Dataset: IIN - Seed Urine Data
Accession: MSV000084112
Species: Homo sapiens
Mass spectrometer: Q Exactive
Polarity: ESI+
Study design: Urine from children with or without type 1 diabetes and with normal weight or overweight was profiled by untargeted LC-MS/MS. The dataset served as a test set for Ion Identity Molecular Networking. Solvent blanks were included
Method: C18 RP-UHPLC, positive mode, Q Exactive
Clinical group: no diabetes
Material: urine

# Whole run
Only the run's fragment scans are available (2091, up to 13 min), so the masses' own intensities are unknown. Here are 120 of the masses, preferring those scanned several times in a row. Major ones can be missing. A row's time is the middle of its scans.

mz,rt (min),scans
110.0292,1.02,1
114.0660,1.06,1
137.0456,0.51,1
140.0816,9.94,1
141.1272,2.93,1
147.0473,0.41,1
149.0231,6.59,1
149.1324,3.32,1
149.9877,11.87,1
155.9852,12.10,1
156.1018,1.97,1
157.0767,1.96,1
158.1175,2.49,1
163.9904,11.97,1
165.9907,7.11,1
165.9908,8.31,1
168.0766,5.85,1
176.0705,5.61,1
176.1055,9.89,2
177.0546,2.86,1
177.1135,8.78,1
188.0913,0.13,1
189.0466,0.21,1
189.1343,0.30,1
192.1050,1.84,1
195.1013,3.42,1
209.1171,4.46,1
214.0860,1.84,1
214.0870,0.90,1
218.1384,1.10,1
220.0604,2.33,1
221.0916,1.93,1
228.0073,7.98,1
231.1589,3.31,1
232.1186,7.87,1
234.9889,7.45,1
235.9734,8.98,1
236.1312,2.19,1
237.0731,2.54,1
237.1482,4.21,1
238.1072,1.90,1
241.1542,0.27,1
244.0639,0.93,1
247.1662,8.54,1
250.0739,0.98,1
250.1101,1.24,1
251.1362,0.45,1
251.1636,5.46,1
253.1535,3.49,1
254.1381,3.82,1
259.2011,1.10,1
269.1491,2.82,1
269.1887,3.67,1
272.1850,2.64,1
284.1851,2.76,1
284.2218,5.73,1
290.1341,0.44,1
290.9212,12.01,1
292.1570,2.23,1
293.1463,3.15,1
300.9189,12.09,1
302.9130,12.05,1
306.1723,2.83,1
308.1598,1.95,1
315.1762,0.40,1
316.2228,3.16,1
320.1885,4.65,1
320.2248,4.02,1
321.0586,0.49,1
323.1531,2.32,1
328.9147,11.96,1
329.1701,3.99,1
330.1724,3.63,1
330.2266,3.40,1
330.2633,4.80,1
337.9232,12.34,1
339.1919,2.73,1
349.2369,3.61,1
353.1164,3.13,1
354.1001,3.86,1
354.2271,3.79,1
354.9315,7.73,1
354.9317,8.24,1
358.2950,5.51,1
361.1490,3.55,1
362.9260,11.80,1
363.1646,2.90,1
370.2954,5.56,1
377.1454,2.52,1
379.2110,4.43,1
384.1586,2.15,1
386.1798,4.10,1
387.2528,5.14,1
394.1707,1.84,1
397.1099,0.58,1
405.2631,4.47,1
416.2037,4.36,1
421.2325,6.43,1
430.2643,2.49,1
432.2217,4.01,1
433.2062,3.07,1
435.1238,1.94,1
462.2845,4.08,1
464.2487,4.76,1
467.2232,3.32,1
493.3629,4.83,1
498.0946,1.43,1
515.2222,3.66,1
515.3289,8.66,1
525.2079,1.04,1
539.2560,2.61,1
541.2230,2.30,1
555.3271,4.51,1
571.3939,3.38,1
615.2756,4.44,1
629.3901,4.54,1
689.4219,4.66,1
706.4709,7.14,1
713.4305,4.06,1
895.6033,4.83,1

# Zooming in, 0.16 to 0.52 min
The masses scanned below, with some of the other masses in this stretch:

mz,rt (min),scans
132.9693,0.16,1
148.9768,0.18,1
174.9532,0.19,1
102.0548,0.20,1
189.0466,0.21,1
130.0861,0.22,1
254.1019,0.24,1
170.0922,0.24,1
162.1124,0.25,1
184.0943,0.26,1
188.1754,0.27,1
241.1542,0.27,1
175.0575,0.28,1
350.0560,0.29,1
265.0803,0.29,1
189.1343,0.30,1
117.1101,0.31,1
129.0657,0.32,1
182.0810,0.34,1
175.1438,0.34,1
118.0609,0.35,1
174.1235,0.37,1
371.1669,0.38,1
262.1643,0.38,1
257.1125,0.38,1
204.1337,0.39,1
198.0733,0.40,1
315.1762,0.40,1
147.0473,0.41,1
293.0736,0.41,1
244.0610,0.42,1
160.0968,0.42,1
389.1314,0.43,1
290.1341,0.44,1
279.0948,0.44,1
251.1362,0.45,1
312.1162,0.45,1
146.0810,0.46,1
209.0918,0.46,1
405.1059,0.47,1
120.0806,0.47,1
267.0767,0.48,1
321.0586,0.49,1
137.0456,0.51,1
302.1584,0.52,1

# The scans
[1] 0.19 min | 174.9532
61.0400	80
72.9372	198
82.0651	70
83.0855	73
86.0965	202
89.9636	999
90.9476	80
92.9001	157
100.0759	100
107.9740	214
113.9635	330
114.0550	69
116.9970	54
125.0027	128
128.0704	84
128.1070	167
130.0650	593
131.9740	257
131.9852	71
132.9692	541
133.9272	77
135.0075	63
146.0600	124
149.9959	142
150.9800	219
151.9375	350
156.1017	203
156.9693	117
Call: No annotation.

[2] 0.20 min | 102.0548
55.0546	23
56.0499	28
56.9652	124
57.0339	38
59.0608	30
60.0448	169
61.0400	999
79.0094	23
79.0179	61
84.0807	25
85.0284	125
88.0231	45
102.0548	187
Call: C4H8NO2+; most likely C4H7NO2 as [M+H]+. No structure assigned. Some main peaks are unassigned, so the spectrum may be mixed.

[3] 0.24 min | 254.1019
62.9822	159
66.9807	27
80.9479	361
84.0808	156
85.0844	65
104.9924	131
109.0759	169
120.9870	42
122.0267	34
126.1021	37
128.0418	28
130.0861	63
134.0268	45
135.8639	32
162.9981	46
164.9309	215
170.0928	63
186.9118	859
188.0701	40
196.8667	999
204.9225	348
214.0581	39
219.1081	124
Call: Tentative composition C12H16NO5+. Another ion of the same compound would help confirm this. Some main peaks are unassigned, so the spectrum may be mixed.

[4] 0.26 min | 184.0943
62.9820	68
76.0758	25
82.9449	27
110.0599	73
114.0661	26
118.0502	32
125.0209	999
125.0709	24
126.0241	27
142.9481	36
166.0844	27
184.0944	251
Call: Tentative composition C7H15NNaO3+. Estimated probability 0.68.
Peaks:
  110.0599 C6H8NO+
  125.0209 C4H6NaO3+ loss of C3H9N
  184.0944 precursor

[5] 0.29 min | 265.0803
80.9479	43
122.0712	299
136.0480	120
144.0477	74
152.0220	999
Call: Formula candidates: C11H10N6NaO+ 0.09. By mass alone: 122.0712 C6H8N3+.

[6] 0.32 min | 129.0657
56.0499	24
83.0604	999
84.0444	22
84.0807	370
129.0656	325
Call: C5H9N2O2+; most likely C5H8N2O2 as [M+H]+. No structure assigned. Estimated probability 0.77.
Peaks:
  83.0604 C4H7N2+ loss of CH2O2
  129.0656 precursor
Possible structures for C5H8N2O2 [M+H]+ (probability):
  1,2,5,6-tetrahydropyrimidine-6-carboxylic acid, O=C(O)C1CC=NCN1: 0.10
  1,2,3,6-tetrahydropyrazine-2-carboxylic acid, O=C(O)C1CN=CCN1: 0.08
  none of these: 0.82

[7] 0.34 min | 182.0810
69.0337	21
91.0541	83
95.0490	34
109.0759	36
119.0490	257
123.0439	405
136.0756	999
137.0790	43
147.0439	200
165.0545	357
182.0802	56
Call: Putatively Tyrosine (C9H11NO3, [M+H]+): NC(Cc1ccc(O)cc1)C(=O)O.
Peaks:
  91.0541 C7H7+ loss of C2H5NO3
  95.0490 C6H7O+ loss of C3H5NO2
  119.0490 C8H7O+ loss of CH5NO2
  123.0439 C7H7O2+ loss of C2H5NO
  136.0756 C8H10NO+ loss of CH2O2
  147.0439 C9H7O2+ loss of H2O + NH3
  165.0545 C9H9O3+ loss of NH3
  182.0802 precursor

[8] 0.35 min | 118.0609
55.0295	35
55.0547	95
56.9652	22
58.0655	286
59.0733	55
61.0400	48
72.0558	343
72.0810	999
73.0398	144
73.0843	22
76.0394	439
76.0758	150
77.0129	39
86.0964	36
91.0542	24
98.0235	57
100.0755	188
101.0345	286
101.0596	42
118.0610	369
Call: Tentative composition C3H8N3O2+. The call may need more than this one scan.

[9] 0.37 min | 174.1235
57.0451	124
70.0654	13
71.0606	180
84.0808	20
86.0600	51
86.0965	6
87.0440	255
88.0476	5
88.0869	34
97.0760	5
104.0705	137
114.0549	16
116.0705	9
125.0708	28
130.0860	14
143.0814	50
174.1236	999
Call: Ion formula C7H16N3O2+; adduct and structure open. Estimated probability 1.00.
Peaks:
  57.0451 C2H5N2+
  70.0654 C4H8N+
  71.0606 C3H7N2+
  84.0808 C5H10N+ loss of C2H6N2O2
  86.0600 C4H8NO+ loss of C3H8N2O
  87.0440 C4H7O2+ loss of C3H9N3
  88.0869 C3H10N3+ loss of C4H6O2
  104.0705 C4H10NO2+ loss of C3H6N2
  114.0549 C5H8NO2+ loss of C2H8N2
  125.0708 C6H9N2O+
  130.0860 C6H12NO2+ loss of CH4N2
  143.0814 C6H11N2O2+ loss of CH5N
  174.1236 precursor

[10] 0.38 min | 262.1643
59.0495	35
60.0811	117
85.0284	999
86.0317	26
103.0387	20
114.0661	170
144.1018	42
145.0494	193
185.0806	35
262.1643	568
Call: Level 3: CAR 5:0;O | C12H23NO5 | [M+H]+.
Peaks:
  60.0811 C3H10N+
  85.0284 C4H5O2+
  144.1018 C7H14NO2+
  145.0494 C6H9O4+
  262.1643 precursor

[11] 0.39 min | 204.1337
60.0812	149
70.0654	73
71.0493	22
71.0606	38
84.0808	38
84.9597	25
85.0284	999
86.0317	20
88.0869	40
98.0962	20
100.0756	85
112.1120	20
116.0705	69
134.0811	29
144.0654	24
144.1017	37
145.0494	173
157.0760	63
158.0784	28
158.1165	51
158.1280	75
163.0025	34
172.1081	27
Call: Tentative composition C8H18N3O3+. Estimated probability 0.58.
Peaks:
  60.0812 C3H10N+
  70.0654 C4H8N+
  85.0284 C4H5O2+
  88.0869 C3H10N3+
  100.0756 C5H10NO+
  116.0705 C5H10NO2+ loss of C3H8N2O
  158.1280 C7H16N3O+ loss of CH2O2

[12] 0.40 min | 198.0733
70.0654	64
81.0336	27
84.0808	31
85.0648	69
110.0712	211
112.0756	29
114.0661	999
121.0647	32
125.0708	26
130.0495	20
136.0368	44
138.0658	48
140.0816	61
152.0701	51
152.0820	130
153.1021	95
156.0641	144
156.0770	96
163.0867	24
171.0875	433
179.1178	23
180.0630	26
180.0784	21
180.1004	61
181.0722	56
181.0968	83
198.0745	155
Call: Ion formula C7H13NNaO4+; adduct and structure open. Another ion of the same compound would help confirm this.

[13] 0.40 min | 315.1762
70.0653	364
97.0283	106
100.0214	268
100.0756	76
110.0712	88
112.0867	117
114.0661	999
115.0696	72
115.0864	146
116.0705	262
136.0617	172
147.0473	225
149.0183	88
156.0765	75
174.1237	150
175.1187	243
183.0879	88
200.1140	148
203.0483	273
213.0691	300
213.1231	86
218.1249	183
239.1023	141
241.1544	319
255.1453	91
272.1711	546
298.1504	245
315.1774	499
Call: Tentative composition C12H23N6O4+. Estimated probability 0.59.
Peaks:
  70.0653 C4H8N+
  97.0283 C5H5O2+
  100.0756 C5H10NO+
  110.0712 C5H8N3+
  112.0867 C5H10N3+
  114.0661 C4H8N3O+
  115.0864 C5H11N2O+
  136.0617 C5H6N5+
  156.0765 C6H10N3O2+
  174.1237 C7H16N3O2+
  175.1187 C6H15N4O2+
  183.0879 C7H11N4O2+
  200.1140 C7H14N5O2+
  213.1231 C10H17N2O3+
  218.1249 C7H16N5O3+ loss of C5H7NO
  255.1453 C11H19N4O3+ loss of CH4N2O
  272.1711 C11H22N5O3+ loss of HNCO
  298.1504 C12H20N5O4+ loss of NH3
  315.1774 precursor

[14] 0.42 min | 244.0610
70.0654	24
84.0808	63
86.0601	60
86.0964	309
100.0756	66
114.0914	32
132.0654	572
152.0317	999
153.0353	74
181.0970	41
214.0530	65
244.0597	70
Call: Tentative composition C8H15NNaO4S+. Estimated probability 0.51.
Peaks:
  84.0808 C5H10N+
  86.0601 C4H8NO+
  86.0964 C5H12N+
  100.0756 C5H10NO+
  132.0654 C5H10NO3+
  152.0317 C5H7NNaO3+ loss of C3H8OS
  244.0597 precursor

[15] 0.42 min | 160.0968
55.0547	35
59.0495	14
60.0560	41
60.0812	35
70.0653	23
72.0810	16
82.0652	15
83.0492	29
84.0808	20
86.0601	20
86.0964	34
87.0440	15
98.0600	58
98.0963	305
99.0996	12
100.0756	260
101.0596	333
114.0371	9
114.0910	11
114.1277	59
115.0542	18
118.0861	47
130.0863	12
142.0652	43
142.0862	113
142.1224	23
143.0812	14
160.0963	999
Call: C7H14NO3+; most likely C7H13NO3 as [M+H]+. No structure assigned. Estimated probability 0.79.
Peaks:
  55.0547 C4H7+
  59.0495 C3H7O+
  60.0812 C3H10N+
  70.0653 C4H8N+ loss of C3H6O3
  72.0810 C4H10N+ loss of C3H4O3
  82.0652 C5H8N+ loss of C2H6O3
  83.0492 C5H7O+ loss of C2H7NO2
  84.0808 C5H10N+ loss of C2H4O3
  86.0601 C4H8NO+ loss of C3H6O2
  86.0964 C5H12N+ loss of C2H2O3
  87.0440 C4H7O2+ loss of C3H7NO
  98.0600 C5H8NO+ loss of C2H6O2
  98.0963 C6H12N+ loss of CH2O3
  100.0756 C5H10NO+ loss of C2H4O2
  101.0596 C5H9O2+ loss of C2H5NO
  118.0861 C5H12NO2+ loss of C2H2O
  142.0862 C7H12NO2+ loss of H2O
  160.0963 precursor

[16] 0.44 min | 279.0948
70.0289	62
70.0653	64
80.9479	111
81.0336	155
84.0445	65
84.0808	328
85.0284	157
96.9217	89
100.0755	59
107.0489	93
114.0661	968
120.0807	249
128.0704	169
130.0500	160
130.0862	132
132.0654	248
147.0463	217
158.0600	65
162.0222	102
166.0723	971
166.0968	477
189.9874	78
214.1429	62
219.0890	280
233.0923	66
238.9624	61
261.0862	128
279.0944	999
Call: Tentative composition C11H16N2NaO5+. Another ion of the same compound would help confirm this.

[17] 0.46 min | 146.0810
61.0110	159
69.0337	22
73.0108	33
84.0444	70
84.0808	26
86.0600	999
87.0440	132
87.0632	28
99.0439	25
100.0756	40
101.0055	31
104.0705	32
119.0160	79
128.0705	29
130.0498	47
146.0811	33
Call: Likely 4-acetamidobutanoate, CC(=O)NCCCC(=O)O (C6H11NO3, [M+H]+). Estimated probability 0.73.
Peaks:
  84.0444 C4H6NO+ loss of C2H6O2
  86.0600 C4H8NO+ loss of C2H4O2
  87.0440 C4H7O2+ loss of C2H5NO
  130.0498 C5H8NO3+ loss of CH4
  146.0811 precursor
Possible structures for C6H11NO3 [M+H]+ (probability):
  4-acetamidobutanoate, CC(=O)NCCCC(=O)O: 0.73
  none of these: 0.27

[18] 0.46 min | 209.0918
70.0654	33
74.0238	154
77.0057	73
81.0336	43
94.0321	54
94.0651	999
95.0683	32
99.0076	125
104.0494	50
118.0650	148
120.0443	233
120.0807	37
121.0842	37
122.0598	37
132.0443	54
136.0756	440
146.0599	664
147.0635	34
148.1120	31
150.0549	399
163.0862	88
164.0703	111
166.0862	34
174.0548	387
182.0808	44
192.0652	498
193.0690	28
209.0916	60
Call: C10H12N2O3, seen as [M+H]+. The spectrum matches Kynurenine, Nc1ccccc1C(=O)CC(N)C(=O)O (MSI level 2).
Peaks:
  74.0238 C2H4NO2+
  94.0651 C6H8N+
  99.0076 C4H3O3+
  104.0494 C7H6N+
  118.0650 C8H8N+ loss of C2H5NO3
  120.0443 C7H6NO+ loss of C3H7NO2
  132.0443 C8H6NO+ loss of C2H7NO2
  136.0756 C8H10NO+ loss of C2H3NO2
  146.0599 C9H8NO+ loss of CH5NO2
  150.0549 C8H8NO2+ loss of C2H5NO
  163.0862 C9H11N2O+ loss of CH2O2
  164.0703 C9H10NO2+ loss of CH3NO
  174.0548 C10H8NO2+ loss of H2O + NH3
  192.0652 C10H10NO3+ loss of NH3
  209.0916 precursor

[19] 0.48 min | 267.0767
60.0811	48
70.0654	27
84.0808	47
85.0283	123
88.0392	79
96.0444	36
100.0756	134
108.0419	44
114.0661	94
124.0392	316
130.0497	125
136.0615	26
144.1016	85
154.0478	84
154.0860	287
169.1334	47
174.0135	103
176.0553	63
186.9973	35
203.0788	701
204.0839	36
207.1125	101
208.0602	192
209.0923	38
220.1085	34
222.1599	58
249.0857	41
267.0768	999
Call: Tentative composition C10H16N2NaO3S+. Estimated probability 0.57.
Peaks:
  60.0811 C3H10N+
  84.0808 C5H10N+
  85.0283 C4H5O2+
  88.0392 C3H6NO2+
  96.0444 C5H6NO+
  100.0756 C5H10NO+
  108.0419 C4H7NNaO+
  124.0392 C6H6NO2+
  130.0497 C5H8NO3+
  144.1016 C7H14NO2+
  154.0478 C5H9NNaO3+
  154.0860 C8H12NO2+
  203.0788 C9H12N2NaO2+ loss of CH4OS
  209.0923 C10H13N2O3+
  267.0768 precursor

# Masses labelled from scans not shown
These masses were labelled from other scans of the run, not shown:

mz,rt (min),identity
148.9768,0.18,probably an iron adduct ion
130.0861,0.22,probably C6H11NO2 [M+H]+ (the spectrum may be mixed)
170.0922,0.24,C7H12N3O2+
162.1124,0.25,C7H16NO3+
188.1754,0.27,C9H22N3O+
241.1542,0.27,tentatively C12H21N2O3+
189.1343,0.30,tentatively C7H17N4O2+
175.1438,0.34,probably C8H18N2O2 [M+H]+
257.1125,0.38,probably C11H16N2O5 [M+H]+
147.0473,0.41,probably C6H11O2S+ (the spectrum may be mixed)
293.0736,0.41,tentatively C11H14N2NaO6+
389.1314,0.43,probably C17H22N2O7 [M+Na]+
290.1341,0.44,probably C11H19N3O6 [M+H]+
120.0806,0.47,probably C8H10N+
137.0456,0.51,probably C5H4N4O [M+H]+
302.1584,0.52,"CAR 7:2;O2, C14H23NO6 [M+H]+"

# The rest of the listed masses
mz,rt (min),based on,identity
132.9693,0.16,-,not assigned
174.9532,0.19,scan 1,not assigned
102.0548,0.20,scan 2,probably C4H7NO2 [M+H]+ (the spectrum may be mixed)
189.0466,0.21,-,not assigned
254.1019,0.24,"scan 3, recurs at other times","tentatively C12H16NO5+ (the spectrum may be mixed) (perhaps background, or a peak's tail)"
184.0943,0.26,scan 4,tentatively C7H15NNaO3+
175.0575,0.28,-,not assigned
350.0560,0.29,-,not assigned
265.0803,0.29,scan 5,not assigned
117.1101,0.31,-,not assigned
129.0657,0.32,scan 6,probably C5H8N2O2 [M+H]+
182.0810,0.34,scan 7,"putatively Tyrosine, C9H11NO3 [M+H]+"
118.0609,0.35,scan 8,tentatively C3H8N3O2+
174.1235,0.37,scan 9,C7H16N3O2+
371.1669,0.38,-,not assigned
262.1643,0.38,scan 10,"CAR 5:0;O, C12H23NO5 [M+H]+"
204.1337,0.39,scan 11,tentatively C8H18N3O3+
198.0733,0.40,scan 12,probably C7H13NNaO4+
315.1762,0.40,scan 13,tentatively C12H23N6O4+
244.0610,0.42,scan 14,tentatively C8H15NNaO4S+
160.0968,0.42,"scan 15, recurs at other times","probably C7H13NO3 [M+H]+ (perhaps background, or a peak's tail)"
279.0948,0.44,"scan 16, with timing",probably [M+Na]+ of the molecule that gives 257.1125 (C11H16N2O5)
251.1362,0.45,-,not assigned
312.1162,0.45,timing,probably [M+Na]+ of the molecule that gives 290.1341 (C11H19N3O6)
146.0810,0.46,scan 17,"likely 4-acetamidobutanoate, C6H11NO3 [M+H]+"
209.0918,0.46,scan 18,"putatively Kynurenine, C10H12N2O3 [M+H]+"
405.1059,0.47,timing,probably [M+K]+ of the molecule that gives 389.1314 (C17H22N2O7)
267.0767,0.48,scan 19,tentatively C10H16N2NaO3S+
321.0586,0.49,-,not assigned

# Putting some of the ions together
- At 0.38 min, 2 masses probably come from one molecule, C11H16N2O5: 257.1125 [M+H]+ and 279.0948 [M+Na]+.
- At 0.43 min, 2 masses probably come from one molecule, C17H22N2O7: 389.1314 [M+Na]+ and 405.1059 [M+K]+.
- At 0.44 min, 2 masses probably come from one molecule, C11H19N3O6: 290.1341 [M+H]+ and 312.1162 [M+Na]+.